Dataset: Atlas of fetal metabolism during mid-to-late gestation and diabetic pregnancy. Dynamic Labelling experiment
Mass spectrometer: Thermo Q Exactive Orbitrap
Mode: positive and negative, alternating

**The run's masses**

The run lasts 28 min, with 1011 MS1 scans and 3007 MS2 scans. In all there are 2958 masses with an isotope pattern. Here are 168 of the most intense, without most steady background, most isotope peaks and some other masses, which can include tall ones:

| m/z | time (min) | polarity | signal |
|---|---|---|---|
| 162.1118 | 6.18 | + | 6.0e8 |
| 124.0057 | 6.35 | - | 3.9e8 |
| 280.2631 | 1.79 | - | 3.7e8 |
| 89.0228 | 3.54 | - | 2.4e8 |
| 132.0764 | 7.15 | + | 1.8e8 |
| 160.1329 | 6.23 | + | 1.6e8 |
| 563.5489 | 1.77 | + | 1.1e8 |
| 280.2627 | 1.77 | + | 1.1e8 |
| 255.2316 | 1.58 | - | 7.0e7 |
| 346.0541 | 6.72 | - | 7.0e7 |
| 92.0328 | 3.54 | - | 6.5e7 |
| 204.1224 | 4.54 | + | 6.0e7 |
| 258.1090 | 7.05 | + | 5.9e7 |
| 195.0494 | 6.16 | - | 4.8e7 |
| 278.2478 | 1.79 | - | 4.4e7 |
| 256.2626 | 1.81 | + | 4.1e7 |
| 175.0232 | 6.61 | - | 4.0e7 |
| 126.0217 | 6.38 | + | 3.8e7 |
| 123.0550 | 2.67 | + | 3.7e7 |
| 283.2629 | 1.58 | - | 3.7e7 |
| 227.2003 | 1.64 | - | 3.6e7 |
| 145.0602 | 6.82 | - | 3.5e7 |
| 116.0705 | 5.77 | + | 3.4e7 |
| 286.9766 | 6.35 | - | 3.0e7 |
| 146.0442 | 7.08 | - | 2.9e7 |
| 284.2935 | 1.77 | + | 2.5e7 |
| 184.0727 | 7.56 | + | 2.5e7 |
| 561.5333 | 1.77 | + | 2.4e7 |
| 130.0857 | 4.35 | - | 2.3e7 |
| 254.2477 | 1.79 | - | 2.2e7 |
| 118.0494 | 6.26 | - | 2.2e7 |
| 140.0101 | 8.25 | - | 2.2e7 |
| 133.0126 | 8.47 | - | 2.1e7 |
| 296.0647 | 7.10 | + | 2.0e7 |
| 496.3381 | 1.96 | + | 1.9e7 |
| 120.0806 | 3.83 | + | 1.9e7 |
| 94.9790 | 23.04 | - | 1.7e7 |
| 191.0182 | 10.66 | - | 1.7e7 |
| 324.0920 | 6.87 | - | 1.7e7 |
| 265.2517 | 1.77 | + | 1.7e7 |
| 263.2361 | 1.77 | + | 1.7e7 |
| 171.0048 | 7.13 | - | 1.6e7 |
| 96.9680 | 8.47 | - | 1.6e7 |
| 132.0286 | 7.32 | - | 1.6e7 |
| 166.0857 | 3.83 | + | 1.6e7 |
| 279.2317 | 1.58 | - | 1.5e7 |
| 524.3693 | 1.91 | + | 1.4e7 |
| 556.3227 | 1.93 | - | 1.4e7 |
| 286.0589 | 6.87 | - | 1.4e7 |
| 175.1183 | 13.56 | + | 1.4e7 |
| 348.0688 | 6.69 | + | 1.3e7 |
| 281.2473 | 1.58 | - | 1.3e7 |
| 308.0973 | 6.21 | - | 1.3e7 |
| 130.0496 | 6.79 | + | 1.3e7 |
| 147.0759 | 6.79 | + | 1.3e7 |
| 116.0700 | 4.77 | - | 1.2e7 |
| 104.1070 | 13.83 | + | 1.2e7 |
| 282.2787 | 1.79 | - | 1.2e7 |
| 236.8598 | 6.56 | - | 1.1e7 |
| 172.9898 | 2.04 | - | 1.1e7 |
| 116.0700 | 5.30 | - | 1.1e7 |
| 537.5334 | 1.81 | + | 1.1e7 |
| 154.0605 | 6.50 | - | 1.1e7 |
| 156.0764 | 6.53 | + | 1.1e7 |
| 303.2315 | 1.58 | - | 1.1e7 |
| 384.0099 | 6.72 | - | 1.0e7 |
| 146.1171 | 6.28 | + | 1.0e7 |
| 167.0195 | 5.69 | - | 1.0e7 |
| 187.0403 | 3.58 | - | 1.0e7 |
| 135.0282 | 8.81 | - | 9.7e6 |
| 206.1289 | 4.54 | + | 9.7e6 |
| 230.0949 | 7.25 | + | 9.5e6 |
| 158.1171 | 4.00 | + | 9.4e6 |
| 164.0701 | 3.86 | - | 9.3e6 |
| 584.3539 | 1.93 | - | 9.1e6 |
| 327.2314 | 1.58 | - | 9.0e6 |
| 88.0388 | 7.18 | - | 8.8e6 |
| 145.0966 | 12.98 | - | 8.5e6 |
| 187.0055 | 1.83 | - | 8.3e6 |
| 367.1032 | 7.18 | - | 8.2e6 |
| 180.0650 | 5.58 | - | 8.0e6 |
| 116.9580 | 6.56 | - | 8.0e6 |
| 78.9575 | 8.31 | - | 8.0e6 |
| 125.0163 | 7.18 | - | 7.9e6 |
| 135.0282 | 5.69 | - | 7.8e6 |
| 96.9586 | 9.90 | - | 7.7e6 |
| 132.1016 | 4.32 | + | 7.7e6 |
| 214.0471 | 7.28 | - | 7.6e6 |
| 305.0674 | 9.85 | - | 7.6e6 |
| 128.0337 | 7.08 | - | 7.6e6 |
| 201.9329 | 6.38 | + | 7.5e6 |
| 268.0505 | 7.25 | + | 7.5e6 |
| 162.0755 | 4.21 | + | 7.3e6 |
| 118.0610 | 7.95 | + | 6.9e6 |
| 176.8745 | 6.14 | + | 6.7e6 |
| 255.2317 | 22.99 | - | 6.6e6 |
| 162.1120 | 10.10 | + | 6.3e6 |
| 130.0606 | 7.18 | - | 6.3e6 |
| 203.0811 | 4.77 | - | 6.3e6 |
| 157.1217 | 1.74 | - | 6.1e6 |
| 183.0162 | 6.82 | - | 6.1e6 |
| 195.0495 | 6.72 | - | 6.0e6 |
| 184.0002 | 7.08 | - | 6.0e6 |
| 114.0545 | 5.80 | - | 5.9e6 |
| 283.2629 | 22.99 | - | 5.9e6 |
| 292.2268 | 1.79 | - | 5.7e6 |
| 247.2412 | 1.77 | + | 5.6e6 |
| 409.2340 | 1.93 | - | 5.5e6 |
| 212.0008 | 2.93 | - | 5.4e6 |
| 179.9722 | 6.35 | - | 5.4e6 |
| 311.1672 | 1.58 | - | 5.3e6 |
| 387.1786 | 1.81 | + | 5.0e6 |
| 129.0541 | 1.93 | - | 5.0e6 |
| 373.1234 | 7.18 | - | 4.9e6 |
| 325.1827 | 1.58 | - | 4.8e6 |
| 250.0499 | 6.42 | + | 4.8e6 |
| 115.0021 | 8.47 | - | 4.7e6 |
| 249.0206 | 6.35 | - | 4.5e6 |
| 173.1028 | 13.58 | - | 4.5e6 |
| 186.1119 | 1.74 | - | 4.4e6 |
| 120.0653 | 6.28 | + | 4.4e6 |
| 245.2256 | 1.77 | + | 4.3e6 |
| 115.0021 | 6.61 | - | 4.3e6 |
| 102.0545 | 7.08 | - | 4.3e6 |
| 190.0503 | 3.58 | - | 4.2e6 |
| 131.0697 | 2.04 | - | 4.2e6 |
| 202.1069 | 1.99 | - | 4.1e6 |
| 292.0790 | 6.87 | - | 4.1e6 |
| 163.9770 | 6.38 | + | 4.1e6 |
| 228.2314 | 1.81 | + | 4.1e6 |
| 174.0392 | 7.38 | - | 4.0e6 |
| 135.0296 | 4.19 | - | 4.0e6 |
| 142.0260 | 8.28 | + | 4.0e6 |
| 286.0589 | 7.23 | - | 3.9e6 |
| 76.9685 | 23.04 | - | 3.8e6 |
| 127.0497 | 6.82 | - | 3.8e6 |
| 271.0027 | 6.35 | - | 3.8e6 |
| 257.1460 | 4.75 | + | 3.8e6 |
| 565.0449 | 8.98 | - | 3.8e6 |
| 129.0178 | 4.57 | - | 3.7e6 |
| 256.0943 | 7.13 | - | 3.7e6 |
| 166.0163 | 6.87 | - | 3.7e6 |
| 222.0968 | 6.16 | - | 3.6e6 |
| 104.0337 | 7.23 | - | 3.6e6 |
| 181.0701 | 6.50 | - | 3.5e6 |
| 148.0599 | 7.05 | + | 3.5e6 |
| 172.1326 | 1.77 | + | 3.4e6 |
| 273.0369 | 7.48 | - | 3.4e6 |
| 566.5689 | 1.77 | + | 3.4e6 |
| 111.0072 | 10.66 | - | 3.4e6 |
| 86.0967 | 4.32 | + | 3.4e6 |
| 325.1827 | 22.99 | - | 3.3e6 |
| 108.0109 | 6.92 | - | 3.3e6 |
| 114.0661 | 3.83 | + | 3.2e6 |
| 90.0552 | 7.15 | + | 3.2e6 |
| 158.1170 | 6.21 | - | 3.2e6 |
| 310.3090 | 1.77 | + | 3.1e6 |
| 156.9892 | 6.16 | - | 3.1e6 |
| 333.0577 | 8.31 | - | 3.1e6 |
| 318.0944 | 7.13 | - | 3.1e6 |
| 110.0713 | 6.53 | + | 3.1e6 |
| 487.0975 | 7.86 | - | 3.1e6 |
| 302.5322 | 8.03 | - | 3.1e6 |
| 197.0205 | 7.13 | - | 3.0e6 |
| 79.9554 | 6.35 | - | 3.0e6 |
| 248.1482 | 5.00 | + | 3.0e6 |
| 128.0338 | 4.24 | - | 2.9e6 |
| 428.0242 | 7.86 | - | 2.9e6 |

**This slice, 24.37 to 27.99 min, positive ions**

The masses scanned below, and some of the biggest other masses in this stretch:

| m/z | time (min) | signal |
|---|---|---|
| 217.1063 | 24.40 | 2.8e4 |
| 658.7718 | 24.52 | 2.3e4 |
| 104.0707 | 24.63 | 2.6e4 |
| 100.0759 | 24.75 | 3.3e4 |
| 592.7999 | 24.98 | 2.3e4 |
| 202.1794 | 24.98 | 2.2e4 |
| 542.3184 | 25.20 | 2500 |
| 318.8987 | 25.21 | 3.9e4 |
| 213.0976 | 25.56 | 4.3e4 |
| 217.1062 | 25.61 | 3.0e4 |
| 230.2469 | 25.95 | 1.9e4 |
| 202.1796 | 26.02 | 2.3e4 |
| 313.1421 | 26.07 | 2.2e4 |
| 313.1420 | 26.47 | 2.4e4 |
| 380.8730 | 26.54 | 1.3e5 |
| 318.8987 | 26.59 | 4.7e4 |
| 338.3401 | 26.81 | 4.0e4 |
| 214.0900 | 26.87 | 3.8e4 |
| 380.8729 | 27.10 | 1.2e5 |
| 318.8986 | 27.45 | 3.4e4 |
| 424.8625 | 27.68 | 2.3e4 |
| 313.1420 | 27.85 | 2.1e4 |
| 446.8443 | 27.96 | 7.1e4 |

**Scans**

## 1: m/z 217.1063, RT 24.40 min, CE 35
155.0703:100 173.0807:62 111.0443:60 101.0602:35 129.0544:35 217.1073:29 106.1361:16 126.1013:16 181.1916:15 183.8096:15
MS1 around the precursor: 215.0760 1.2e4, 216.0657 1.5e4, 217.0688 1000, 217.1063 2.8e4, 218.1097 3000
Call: C10H17O5+; most likely C10H16O5 as [M+H]+. No structure assigned.
Annotated peaks: m/z 101.0602 C5H9O2+; m/z 111.0443 C6H7O2+; m/z 129.0544 C6H9O3+ (C4H8O2 lost); m/z 155.0703 C8H11O3+ (C2H6O2 lost); m/z 173.0807 C8H13O4+ (C2H4O lost); m/z 217.1073 precursor

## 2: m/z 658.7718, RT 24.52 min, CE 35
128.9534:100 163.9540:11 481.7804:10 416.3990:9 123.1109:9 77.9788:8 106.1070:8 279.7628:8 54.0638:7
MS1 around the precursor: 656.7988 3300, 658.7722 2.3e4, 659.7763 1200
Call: Likely inorganic or metal-containing ion.

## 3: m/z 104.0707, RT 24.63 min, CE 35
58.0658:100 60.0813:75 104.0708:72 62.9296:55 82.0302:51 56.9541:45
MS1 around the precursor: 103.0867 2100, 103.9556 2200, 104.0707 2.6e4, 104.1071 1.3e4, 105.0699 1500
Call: Ion formula probably C4H10NO2+.
Structure candidates for C4H9NO2 [M+H]+, most likely first: N-Ethylglycine, CCNCC(=O)O 0.31; Dimethylglycine, CN(C)CC(=O)O 0.03; not listed 0.66
Annotated peaks: m/z 58.0658 C3H8N+ (CH2O2 lost); m/z 60.0813 C3H10N+ (CO2 lost); m/z 104.0708 precursor

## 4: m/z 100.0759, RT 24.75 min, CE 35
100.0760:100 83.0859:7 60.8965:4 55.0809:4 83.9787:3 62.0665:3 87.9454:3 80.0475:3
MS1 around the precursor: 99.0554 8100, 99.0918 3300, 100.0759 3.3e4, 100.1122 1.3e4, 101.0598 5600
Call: Ion formula probably C5H10NO+. May be an in-source fragment.

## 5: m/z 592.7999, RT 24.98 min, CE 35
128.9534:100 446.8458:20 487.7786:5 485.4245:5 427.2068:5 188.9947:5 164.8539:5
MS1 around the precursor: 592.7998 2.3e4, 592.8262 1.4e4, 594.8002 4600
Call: Likely inorganic or metal-containing ion.

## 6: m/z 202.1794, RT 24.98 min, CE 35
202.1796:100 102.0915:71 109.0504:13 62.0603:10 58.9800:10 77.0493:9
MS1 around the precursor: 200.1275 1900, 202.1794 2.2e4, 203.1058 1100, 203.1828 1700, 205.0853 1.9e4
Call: Likely 4-Hydroxy-1-(2-hydroxyethyl)-2,2,6,6-tetramethylpiperidine, CC1(C)CC(O)CC(C)(C)N1CCO (C11H23NO2, [M+H]+).
Structure candidates for C11H23NO2 [M+H]+, most likely first: 4-Hydroxy-1-(2-hydroxyethyl)-2,2,6,6-tetramethylpiperidine, CC1(C)CC(O)CC(C)(C)N1CCO 0.77; not listed 0.23
Annotated peaks: m/z 62.0603 C2H8NO+; m/z 102.0915 C5H12NO+; m/z 202.1796 precursor

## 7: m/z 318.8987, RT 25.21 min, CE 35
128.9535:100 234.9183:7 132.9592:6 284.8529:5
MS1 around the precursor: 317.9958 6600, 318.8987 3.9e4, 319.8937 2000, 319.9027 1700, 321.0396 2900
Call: Likely inorganic or metal-containing ion.

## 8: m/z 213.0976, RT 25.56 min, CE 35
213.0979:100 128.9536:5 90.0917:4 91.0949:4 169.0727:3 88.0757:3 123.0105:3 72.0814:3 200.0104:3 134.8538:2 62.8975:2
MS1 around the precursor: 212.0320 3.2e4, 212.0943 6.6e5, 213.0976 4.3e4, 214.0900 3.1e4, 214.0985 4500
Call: The ion is C7H18NO4S+. What was isolated is the M+1 isotope of that ion.

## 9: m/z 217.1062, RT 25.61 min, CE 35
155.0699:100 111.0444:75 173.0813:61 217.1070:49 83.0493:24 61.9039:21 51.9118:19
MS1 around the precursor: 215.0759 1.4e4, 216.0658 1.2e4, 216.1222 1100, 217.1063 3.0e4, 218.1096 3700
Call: C10H17O5+; most likely C10H16O5 as [M+H]+. No structure assigned.
Annotated peaks: m/z 83.0493 C5H7O+; m/z 111.0444 C6H7O2+; m/z 155.0699 C8H11O3+ (C2H6O2 lost); m/z 173.0813 C8H13O4+ (C2H4O lost); m/z 217.1070 precursor

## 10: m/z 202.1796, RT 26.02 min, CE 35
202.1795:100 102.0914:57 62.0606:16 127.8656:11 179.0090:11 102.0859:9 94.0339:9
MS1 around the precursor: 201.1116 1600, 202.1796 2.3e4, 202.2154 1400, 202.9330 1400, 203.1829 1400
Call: Likely 4-Hydroxy-1-(2-hydroxyethyl)-2,2,6,6-tetramethylpiperidine, CC1(C)CC(O)CC(C)(C)N1CCO (C11H23NO2, [M+H]+).
Structure candidates for C11H23NO2 [M+H]+, most likely first: 4-Hydroxy-1-(2-hydroxyethyl)-2,2,6,6-tetramethylpiperidine, CC1(C)CC(O)CC(C)(C)N1CCO 0.75; 1-(methoxymethyl)-2,2,6,6-tetramethylpiperidin-4-ol, COCN1C(C)(C)CC(O)CC1(C)C 0.03; not listed 0.22
Annotated peaks: m/z 62.0606 C2H8NO+; m/z 102.0914 C5H12NO+; m/z 202.1795 precursor

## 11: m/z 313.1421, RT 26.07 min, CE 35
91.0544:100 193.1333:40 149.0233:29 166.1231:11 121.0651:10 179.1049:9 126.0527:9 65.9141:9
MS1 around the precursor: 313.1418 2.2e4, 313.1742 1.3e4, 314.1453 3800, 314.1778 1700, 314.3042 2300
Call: Tentatively Benzyl butyl phthalate, CCCCOC(=O)c1ccccc1C(=O)OCc1ccccc1 or a related isomer (C19H20O4, [M+H]+). Likely class: Benzene and substituted derivatives.
Annotated peaks: m/z 91.0544 C7H7+; m/z 121.0651 C8H9O+; m/z 149.0233 C8H5O3+

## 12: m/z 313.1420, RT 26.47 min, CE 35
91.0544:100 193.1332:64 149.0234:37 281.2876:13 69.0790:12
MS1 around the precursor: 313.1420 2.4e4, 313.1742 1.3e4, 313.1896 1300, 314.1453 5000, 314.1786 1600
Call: [M+H]+ of C19H20O4; probably Benzyl butyl phthalate, CCCCOC(=O)c1ccccc1C(=O)OCc1ccccc1 or a near isomer. Likely class: Benzene and substituted derivatives.
Annotated peaks: m/z 91.0544 C7H7+; m/z 149.0234 C8H5O3+

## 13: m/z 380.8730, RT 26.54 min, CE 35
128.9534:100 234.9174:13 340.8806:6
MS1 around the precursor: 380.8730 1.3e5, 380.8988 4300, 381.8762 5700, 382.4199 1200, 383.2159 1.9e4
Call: Likely inorganic or metal-containing ion.

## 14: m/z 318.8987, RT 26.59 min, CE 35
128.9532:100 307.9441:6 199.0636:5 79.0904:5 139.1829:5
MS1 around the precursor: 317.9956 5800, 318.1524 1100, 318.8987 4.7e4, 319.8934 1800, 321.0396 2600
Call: Likely inorganic or metal-containing ion. This scan alone may not settle the call.

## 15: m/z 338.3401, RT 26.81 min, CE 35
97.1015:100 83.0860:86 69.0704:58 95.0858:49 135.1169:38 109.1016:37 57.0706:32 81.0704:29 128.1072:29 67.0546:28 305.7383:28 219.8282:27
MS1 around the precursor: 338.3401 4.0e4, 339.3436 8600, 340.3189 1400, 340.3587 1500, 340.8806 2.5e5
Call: C22H44NO+; most likely C22H43NO as [M+H]+. No structure assigned.
Annotated peaks: m/z 57.0706 C4H9+; m/z 67.0546 C5H7+; m/z 69.0704 C5H9+; m/z 81.0704 C6H9+; m/z 83.0860 C6H11+; m/z 95.0858 C7H11+; m/z 97.1015 C7H13+; m/z 109.1016 C8H13+; m/z 128.1072 C7H14NO+; m/z 135.1169 C10H15+

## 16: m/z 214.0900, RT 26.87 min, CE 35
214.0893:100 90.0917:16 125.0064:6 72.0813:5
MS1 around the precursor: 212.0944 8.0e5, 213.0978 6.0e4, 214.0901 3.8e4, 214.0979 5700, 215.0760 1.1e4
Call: Ion formula probably C7H18NO4S+. What was isolated is the M+2 isotope of that ion.

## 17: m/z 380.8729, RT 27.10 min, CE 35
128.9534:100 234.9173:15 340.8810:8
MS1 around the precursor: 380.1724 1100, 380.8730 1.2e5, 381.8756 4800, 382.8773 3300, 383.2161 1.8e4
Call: Likely inorganic or metal-containing ion.

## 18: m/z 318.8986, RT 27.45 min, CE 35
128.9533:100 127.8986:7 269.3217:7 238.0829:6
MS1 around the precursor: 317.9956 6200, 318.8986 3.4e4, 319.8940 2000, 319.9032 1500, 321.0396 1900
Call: Likely inorganic or metal-containing ion.

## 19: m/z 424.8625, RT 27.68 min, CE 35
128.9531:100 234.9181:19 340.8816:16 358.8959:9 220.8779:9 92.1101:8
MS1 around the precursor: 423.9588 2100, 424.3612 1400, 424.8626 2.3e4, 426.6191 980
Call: Likely inorganic or metal-containing ion.

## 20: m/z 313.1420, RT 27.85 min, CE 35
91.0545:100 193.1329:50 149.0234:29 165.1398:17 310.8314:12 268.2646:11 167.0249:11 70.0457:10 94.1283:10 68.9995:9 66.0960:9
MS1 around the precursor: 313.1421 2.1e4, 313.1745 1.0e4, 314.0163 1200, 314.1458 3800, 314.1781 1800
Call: [M+H]+ of C19H20O4; probably Benzyl butyl phthalate, CCCCOC(=O)c1ccccc1C(=O)OCc1ccccc1 or a near isomer. Likely class: Benzene and substituted derivatives. This scan alone may not settle the call.
Annotated peaks: m/z 91.0545 C7H7+; m/z 149.0234 C8H5O3+

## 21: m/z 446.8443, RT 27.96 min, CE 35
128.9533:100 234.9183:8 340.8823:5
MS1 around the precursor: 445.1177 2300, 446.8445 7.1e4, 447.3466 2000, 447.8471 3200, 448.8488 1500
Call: Likely inorganic or metal-containing ion.

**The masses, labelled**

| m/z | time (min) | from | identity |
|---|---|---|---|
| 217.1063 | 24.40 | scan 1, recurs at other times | probably C10H16O5 [M+H]+ (perhaps background, or a peak's tail) |
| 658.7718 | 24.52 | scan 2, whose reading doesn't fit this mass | unassigned |
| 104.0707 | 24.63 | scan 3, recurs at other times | tentatively C4H10NO2+ (perhaps background, or a peak's tail) |
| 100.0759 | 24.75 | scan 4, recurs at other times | tentatively C5H10NO+ (perhaps background, or a peak's tail) |
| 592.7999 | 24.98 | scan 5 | probably an inorganic or metal-containing ion |
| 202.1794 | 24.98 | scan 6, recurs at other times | likely 4-Hydroxy-1-(2-hydroxyethyl)-2,2,6,6-tetramethylpiperidine, C11H23NO2 [M+H]+, usually a lab contaminant (perhaps background, or a peak's tail) |
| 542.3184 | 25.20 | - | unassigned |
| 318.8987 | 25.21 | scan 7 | probably an inorganic or metal-containing ion |
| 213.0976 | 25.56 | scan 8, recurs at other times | perhaps an isotope peak of C7H18NO4S+ (perhaps background, or a peak's tail) |
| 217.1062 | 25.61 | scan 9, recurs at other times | probably C10H16O5 [M+H]+ (perhaps background, or a peak's tail) |
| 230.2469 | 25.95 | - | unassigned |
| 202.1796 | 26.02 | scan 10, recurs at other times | likely 4-Hydroxy-1-(2-hydroxyethyl)-2,2,6,6-tetramethylpiperidine, C11H23NO2 [M+H]+, usually a lab contaminant (perhaps background, or a peak's tail) |
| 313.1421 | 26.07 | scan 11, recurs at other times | tentatively Benzyl butyl phthalate or an isomer, C19H20O4 [M+H]+, usually a lab contaminant (perhaps background, or a peak's tail) |
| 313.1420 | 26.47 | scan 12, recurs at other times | likely Benzyl butyl phthalate or an isomer, C19H20O4 [M+H]+, usually a lab contaminant (perhaps background, or a peak's tail) |
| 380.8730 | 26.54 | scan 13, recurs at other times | probably an inorganic or metal-containing ion (perhaps background, or a peak's tail) |
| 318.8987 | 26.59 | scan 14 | probably an inorganic or metal-containing ion |
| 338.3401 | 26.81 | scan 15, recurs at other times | probably C22H43NO [M+H]+ (perhaps background, or a peak's tail) |
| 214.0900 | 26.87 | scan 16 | perhaps an isotope peak of C7H18NO4S+ |
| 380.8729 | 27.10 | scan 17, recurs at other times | probably an inorganic or metal-containing ion (perhaps background, or a peak's tail) |
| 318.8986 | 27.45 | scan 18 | probably an inorganic or metal-containing ion |
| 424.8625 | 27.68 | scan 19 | probably an inorganic or metal-containing ion |
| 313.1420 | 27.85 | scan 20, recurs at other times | likely Benzyl butyl phthalate or an isomer, C19H20O4 [M+H]+, usually a lab contaminant (perhaps background, or a peak's tail) |
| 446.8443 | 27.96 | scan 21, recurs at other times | probably an inorganic or metal-containing ion (perhaps background, or a peak's tail) |